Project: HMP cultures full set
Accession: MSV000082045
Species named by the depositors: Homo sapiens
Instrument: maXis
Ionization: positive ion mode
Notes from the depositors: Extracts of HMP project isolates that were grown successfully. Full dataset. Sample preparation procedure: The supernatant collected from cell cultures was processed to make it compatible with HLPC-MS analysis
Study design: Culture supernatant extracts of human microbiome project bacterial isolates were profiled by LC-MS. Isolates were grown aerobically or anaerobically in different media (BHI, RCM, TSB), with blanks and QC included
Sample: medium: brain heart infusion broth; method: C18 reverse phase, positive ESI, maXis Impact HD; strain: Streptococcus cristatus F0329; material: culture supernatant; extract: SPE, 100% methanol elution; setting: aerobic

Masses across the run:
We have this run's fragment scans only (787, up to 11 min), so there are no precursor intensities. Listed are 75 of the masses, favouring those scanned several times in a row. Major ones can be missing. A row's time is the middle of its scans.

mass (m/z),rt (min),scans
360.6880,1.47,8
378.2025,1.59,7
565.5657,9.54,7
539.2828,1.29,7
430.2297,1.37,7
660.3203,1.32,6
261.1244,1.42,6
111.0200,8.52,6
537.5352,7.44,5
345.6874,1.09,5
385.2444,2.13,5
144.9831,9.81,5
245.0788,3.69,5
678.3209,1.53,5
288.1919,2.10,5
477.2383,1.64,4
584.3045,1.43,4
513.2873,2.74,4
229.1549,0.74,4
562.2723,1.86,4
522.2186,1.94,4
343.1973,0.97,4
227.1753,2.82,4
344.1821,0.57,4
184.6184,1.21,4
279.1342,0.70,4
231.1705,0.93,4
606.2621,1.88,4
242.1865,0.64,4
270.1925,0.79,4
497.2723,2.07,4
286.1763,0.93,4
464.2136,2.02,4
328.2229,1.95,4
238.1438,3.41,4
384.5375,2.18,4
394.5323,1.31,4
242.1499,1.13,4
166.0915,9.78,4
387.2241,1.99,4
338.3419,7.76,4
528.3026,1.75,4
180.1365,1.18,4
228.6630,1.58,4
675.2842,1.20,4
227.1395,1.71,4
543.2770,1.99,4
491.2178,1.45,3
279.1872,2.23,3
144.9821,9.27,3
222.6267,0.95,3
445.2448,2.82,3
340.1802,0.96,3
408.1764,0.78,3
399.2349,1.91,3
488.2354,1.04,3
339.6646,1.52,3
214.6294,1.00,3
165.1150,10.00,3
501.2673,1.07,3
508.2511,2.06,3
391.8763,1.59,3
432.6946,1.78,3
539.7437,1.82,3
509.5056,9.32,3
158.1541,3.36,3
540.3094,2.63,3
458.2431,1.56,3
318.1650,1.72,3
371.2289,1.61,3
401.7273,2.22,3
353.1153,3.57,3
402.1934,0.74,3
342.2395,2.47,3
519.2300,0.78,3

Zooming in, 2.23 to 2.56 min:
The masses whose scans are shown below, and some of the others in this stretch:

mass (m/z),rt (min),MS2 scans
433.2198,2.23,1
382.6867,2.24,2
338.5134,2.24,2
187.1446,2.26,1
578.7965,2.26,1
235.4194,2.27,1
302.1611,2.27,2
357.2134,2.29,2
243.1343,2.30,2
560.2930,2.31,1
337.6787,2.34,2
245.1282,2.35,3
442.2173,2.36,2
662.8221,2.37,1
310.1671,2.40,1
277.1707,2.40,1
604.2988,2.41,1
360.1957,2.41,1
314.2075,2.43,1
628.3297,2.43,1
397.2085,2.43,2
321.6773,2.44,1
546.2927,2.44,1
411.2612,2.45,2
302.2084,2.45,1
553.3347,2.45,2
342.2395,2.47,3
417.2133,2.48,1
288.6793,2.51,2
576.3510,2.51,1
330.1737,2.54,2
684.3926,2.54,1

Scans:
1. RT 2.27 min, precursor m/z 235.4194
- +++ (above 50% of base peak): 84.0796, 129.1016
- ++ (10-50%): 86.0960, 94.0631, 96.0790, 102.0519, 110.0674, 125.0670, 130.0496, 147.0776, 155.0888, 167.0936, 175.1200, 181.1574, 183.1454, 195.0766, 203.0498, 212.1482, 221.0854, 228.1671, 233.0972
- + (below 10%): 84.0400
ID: Not annotated.

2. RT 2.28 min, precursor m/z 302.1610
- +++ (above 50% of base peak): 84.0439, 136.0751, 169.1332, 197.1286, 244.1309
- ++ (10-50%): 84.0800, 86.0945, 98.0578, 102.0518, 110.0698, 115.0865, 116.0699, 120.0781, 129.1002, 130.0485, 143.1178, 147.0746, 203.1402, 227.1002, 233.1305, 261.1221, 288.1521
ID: Small ions: 116.0699 C5H10NO2+, 115.0865 C5H11N2O+, 84.0800 C5H10N+, 84.0439 C4H6NO+. Commonly read as 84.0800 (lysine or pipecolate immonium), 84.0439 (glutamate or glutamine fragment), though other structures fit. Ranked ion formulas (unconfirmed): C15H20N5O2+, score 0.18.

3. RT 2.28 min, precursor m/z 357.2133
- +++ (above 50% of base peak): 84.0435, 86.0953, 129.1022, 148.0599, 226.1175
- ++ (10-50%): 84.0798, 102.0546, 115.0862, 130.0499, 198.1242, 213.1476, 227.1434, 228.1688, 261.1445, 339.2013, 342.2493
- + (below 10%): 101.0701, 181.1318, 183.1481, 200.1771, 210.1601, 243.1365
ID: C16H29N4O5+; most likely C16H28N4O5 as [M+H]+. No structure assigned.
Peaks: 84.0435 C4H6NO+; 84.0798 C5H10N+; 86.0953 C5H12N+; 101.0701 C4H9N2O+; 102.0546 C4H8NO2+; 115.0862 C5H11N2O+; 129.1022 C6H13N2O+; 130.0499 C5H8NO3+; 148.0599 C5H10NO4+; 181.1318 C10H17N2O+; 183.1481 C10H19N2O+; 210.1601 C11H20N3O+; 213.1476 C12H21O3+; 226.1175 C10H16N3O3+; 228.1688 C11H22N3O2+; 261.1445 C11H21N2O5+ (loss of C5H8N2); 339.2013 C16H27N4O4+ (loss of H2O)

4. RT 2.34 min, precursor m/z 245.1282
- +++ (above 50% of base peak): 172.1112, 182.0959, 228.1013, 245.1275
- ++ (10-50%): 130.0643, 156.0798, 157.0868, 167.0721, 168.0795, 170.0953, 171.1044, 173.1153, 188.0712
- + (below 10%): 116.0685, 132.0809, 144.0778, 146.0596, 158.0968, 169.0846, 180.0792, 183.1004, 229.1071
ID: Tentatively CC1(C)NC(C(=O)O)Cc2c1[nH]c1ccccc21 or a related isomer (C14H16N2O2, [M+H]+).
Peaks: 130.0643 C9H8N+; 132.0809 C9H10N+; 146.0596 C9H8NO+ (loss of C5H9NO); 156.0798 C11H10N+ (loss of C3H7NO2); 158.0968 C11H12N+ (loss of C3H5NO2); 167.0721 C12H9N+•; 168.0795 C12H10N+ (loss of C2H7NO2); 170.0953 C12H12N+ (loss of C2H5NO2); 171.1044 C12H13N+•; 172.1112 C12H14N+ (loss of C2H3NO2); 180.0792 C13H10N+; 182.0959 C13H12N+ (loss of CH5NO2); 188.0712 C11H10NO2+ (loss of C3H7N); 228.1013 C14H14NO2+ (loss of NH3); 245.1275 C14H17N2O2+ (precursor)
Candidates for C14H16N2O2 [M+H]+, with the chance of each: CC1(C)NC(C(=O)O)Cc2c1[nH]c1ccccc21: 0.36; CCC1NC(C(=O)O)Cc2c1[nH]c1ccccc21: 0.18; not listed: 0.46

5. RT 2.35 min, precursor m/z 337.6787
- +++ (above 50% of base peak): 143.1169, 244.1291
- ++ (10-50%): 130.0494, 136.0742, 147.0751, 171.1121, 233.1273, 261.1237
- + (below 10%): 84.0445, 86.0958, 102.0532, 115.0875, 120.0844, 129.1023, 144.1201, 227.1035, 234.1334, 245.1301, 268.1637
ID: Small ions: 130.0494 C5H8NO3+, 86.0958 C5H12N+, 84.0445 C4H6NO+.

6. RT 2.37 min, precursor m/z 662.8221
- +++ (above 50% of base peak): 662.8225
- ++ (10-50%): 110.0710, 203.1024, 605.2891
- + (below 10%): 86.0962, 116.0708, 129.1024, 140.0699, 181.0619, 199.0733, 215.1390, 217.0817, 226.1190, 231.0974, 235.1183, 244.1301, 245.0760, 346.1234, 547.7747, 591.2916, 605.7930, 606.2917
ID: Small ions: 116.0708 C5H10NO2+, 86.0962 C5H12N+. Commonly read as 86.0962 (leucine or isoleucine immonium), though other structures fit.

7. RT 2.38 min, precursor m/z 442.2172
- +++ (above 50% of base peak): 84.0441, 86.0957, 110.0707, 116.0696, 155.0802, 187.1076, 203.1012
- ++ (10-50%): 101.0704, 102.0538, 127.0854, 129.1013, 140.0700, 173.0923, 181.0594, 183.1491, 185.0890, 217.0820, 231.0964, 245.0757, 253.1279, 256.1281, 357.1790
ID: Small ions: 116.0696 C5H10NO2+, 102.0538 C4H8NO2+, 101.0704 C4H9N2O+, 86.0957 C5H12N+, 84.0441 C4H6NO+. Commonly read as 86.0957 (leucine or isoleucine immonium), 84.0441 (glutamate or glutamine fragment), though other structures fit. Ranked ion formulas (unconfirmed): C20H32N3O8+, score 0.12.

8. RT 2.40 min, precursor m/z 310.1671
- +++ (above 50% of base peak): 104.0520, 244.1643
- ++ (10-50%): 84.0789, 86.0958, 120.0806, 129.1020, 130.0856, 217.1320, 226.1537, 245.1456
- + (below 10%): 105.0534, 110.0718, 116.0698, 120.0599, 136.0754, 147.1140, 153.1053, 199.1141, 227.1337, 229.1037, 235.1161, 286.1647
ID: Small ions: 120.0806 C8H10N+, 116.0698 C5H10NO2+, 86.0958 C5H12N+. Commonly read as 120.0806 (phenylalanine immonium), 86.0958 (leucine or isoleucine immonium), though other structures fit. Ranked ion formulas (unconfirmed): C13H28NO5S+, score 0.11.

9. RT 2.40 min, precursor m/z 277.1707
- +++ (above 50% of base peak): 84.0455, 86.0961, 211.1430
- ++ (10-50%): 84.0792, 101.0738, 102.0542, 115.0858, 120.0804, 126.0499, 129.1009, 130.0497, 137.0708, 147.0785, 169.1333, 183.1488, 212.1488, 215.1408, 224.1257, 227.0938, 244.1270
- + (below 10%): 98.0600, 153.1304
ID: Small ions: 120.0804 C8H10N+, 115.0858 C5H11N2O+, 102.0542 C4H8NO2+, 86.0961 C5H12N+. Commonly read as 86.0961 (leucine or isoleucine immonium), though other structures fit.

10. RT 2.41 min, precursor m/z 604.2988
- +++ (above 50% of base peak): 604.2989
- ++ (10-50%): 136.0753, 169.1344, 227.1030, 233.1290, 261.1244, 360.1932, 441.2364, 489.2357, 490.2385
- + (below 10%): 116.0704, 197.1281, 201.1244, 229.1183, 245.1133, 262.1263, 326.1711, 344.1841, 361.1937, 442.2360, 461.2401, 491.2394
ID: Likely beta-casochemotide-1, CC(C)C(NC(=O)C1CCCN1C(=O)C(N)Cc1ccc(O)cc1)C(=O)NC(CCC(=O)O)C(=O)N1CCCC1C(=O)O or a close isomer (C29H41N5O9, [M+H]+).
Peaks: 116.0704 C5H10NO2+; 136.0753 C8H10NO+; 169.1344 C9H17N2O+; 197.1281 C10H17N2O2+; 227.1030 C10H15N2O4+; 229.1183 C10H17N2O4+; 233.1290 C13H17N2O2+; 245.1133 C10H17N2O5+; 261.1244 C14H17N2O3+; 326.1711 C15H24N3O5+; 344.1841 C20H26NO4+; 604.2989 C29H42N5O9+ (precursor)

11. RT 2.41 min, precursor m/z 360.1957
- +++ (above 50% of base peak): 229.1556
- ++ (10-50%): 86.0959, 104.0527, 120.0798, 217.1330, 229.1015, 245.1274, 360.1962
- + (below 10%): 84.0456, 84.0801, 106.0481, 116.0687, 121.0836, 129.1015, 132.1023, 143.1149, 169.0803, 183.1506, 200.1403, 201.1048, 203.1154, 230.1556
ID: C16H30N3O4S+; most likely C16H29N3O4S as [M+H]+. No structure assigned.
Peaks: 84.0801 C5H10N+; 86.0959 C5H12N+; 104.0527 C4H10NS+; 120.0798 C8H10N+; 129.1015 C6H13N2O+; 132.1023 C6H14NO2+; 201.1048 C9H17N2OS+; 217.1330 C13H17N2O+; 229.1015 C10H17N2O2S+; 229.1556 C11H21N2O3+; 230.1556 C12H24NOS+; 245.1274 C14H17N2O2+; 360.1962 C16H30N3O4S+ (precursor)
Candidates for C16H29N3O4S [M+H]+, with the chance of each: Met-Pro-Ile, CCC(C)C(NC(=O)C1CCCN1C(=O)C(N)CCSC)C(=O)O: 0.26; Met-Pro-Leu, CSCCC(N)C(=O)N1CCCC1C(=O)NC(CC(C)C)C(=O)O: 0.21; not listed: 0.53

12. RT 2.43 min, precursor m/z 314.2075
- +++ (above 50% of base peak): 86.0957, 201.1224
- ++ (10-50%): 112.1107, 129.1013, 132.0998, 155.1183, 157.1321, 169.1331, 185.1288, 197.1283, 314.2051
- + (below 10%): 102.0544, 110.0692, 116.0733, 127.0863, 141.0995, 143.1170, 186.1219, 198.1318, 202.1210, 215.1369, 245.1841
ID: The ion is C15H28N3O4+. Likely class: Carboxylic acids and derivatives. This scan alone may not settle the call.
Peaks: 86.0957 C5H12N+; 102.0544 C4H8NO2+; 112.1107 C7H14N+; 127.0863 C6H11N2O+; 129.1013 C6H13N2O+; 143.1170 C7H15N2O+; 155.1183 C8H15N2O+; 157.1321 C8H17N2O+; 169.1331 C9H17N2O+; 185.1288 C9H17N2O2+; 186.1219 C8H16N3O2+; 197.1283 C10H17N2O2+; 201.1224 C9H17N2O3+; 202.1210 C13H16NO+; 215.1369 C10H19N2O3+ (loss of C5H9NO); 245.1841 C12H25N2O3+ (loss of C3H3NO); 314.2051 C15H28N3O4+ (precursor)

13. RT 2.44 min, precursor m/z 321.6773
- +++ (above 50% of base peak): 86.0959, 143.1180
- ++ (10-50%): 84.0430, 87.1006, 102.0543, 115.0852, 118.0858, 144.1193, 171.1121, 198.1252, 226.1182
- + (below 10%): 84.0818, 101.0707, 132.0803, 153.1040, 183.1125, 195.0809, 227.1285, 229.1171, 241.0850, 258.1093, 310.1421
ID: Small ions: 118.0858 C5H12NO2+, 115.0852 C5H11N2O+, 102.0543 C4H8NO2+, 101.0707 C4H9N2O+, 86.0959 C5H12N+. Commonly read as 86.0959 (leucine or isoleucine immonium), though other structures fit.

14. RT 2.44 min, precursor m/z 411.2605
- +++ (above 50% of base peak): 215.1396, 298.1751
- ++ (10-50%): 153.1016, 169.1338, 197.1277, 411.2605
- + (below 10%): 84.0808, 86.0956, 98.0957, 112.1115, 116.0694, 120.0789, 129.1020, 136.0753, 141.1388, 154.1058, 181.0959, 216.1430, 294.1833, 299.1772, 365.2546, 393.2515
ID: C20H35N4O5+; most likely C20H34N4O5 as [M+H]+. No structure assigned.
Peaks: 86.0956 C5H12N+; 98.0957 C6H12N+; 112.1115 C7H14N+; 141.1388 C8H17N2+; 153.1016 C8H13N2O+; 169.1338 C9H17N2O+; 181.0959 C9H13N2O2+; 197.1277 C10H17N2O2+; 215.1396 C10H19N2O3+; 298.1751 C14H24N3O4+; 365.2546 C19H33N4O3+ (loss of CH2O2); 411.2605 C20H35N4O5+ (precursor)

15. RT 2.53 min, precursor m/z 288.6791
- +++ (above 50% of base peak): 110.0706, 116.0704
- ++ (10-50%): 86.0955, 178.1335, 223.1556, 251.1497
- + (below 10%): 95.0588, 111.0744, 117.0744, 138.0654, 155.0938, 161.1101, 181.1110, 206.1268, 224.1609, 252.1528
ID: Small ions: 86.0955 C5H12N+. Commonly read as 86.0955 (leucine or isoleucine immonium), though other structures fit.

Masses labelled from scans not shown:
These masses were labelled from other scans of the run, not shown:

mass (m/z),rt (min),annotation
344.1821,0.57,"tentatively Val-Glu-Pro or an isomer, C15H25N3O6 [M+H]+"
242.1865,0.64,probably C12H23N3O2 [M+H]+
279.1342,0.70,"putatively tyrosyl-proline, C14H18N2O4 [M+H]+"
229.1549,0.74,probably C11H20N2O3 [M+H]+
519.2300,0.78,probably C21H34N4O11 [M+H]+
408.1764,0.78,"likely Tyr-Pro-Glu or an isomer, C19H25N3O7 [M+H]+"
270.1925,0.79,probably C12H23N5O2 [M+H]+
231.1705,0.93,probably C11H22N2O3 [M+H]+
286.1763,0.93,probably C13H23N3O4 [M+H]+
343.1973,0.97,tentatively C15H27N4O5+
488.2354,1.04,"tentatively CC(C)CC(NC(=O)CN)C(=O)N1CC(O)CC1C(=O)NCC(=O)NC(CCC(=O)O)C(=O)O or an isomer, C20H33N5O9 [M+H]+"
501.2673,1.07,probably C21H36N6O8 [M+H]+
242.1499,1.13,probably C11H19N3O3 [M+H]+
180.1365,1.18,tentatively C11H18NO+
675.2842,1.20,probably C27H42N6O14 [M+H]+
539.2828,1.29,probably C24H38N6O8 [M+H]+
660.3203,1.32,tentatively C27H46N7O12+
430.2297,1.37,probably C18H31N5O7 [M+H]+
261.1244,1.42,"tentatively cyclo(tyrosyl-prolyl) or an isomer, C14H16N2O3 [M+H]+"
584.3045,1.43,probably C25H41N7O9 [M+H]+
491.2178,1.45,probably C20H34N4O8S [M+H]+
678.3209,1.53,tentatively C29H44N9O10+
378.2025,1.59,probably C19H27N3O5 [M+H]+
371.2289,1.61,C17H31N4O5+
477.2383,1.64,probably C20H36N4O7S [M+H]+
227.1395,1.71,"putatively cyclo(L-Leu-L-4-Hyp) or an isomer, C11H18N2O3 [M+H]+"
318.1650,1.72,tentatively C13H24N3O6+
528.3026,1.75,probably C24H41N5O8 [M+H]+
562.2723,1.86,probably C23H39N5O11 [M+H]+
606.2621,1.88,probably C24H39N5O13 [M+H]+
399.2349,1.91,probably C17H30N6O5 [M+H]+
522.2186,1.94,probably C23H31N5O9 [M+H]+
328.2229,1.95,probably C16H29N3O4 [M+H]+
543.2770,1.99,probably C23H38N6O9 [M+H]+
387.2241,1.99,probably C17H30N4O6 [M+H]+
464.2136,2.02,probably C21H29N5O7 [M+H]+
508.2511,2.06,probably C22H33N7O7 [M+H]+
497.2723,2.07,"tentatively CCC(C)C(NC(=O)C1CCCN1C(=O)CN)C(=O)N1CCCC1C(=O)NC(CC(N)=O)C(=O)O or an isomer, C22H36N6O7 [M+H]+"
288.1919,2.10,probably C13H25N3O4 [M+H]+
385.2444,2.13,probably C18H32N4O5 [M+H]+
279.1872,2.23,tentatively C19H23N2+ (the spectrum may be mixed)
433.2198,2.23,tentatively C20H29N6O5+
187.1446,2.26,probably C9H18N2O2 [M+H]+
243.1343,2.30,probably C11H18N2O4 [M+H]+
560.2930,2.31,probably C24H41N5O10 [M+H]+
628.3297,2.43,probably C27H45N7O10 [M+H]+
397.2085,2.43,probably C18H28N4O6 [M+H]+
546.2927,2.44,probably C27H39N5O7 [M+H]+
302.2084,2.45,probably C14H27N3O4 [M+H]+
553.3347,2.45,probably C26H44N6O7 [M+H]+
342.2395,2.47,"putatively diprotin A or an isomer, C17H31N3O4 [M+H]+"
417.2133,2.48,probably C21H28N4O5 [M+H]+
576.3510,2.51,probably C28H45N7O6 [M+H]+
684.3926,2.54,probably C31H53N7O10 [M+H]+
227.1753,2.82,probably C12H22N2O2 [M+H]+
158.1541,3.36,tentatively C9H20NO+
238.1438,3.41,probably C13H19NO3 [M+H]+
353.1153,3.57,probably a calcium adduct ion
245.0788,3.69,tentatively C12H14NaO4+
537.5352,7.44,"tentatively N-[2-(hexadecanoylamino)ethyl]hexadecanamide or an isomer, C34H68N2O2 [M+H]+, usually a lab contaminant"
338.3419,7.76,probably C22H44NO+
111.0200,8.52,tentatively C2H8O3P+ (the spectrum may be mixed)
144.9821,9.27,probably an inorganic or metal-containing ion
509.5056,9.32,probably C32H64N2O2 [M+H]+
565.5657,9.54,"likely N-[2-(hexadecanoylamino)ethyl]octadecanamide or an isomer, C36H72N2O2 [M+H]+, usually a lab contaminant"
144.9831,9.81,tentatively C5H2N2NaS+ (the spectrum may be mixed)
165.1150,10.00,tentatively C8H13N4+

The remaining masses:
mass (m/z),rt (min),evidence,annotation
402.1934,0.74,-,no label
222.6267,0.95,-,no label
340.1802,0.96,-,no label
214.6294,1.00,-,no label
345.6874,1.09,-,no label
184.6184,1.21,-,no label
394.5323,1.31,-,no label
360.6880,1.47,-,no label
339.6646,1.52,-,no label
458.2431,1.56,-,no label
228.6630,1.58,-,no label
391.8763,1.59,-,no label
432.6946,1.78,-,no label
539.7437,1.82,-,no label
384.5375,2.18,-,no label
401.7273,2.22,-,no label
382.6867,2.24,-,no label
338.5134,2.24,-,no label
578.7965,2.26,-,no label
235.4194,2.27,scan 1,no label
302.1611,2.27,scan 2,no label
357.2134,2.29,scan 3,probably C16H28N4O5 [M+H]+
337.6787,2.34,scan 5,no label
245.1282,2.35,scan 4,"tentatively CC1(C)NC(C(=O)O)Cc2c1[nH]c1ccccc21 or an isomer, C14H16N2O2 [M+H]+"
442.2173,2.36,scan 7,no label
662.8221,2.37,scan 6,no label
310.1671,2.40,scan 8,no label
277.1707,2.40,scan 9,no label
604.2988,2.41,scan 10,"likely beta-casochemotide-1 or an isomer, C29H41N5O9 [M+H]+"
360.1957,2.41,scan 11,probably C16H29N3O4S [M+H]+
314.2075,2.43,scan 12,probably C15H28N3O4+
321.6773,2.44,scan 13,no label
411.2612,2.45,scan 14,probably C20H34N4O5 [M+H]+
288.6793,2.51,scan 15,no label
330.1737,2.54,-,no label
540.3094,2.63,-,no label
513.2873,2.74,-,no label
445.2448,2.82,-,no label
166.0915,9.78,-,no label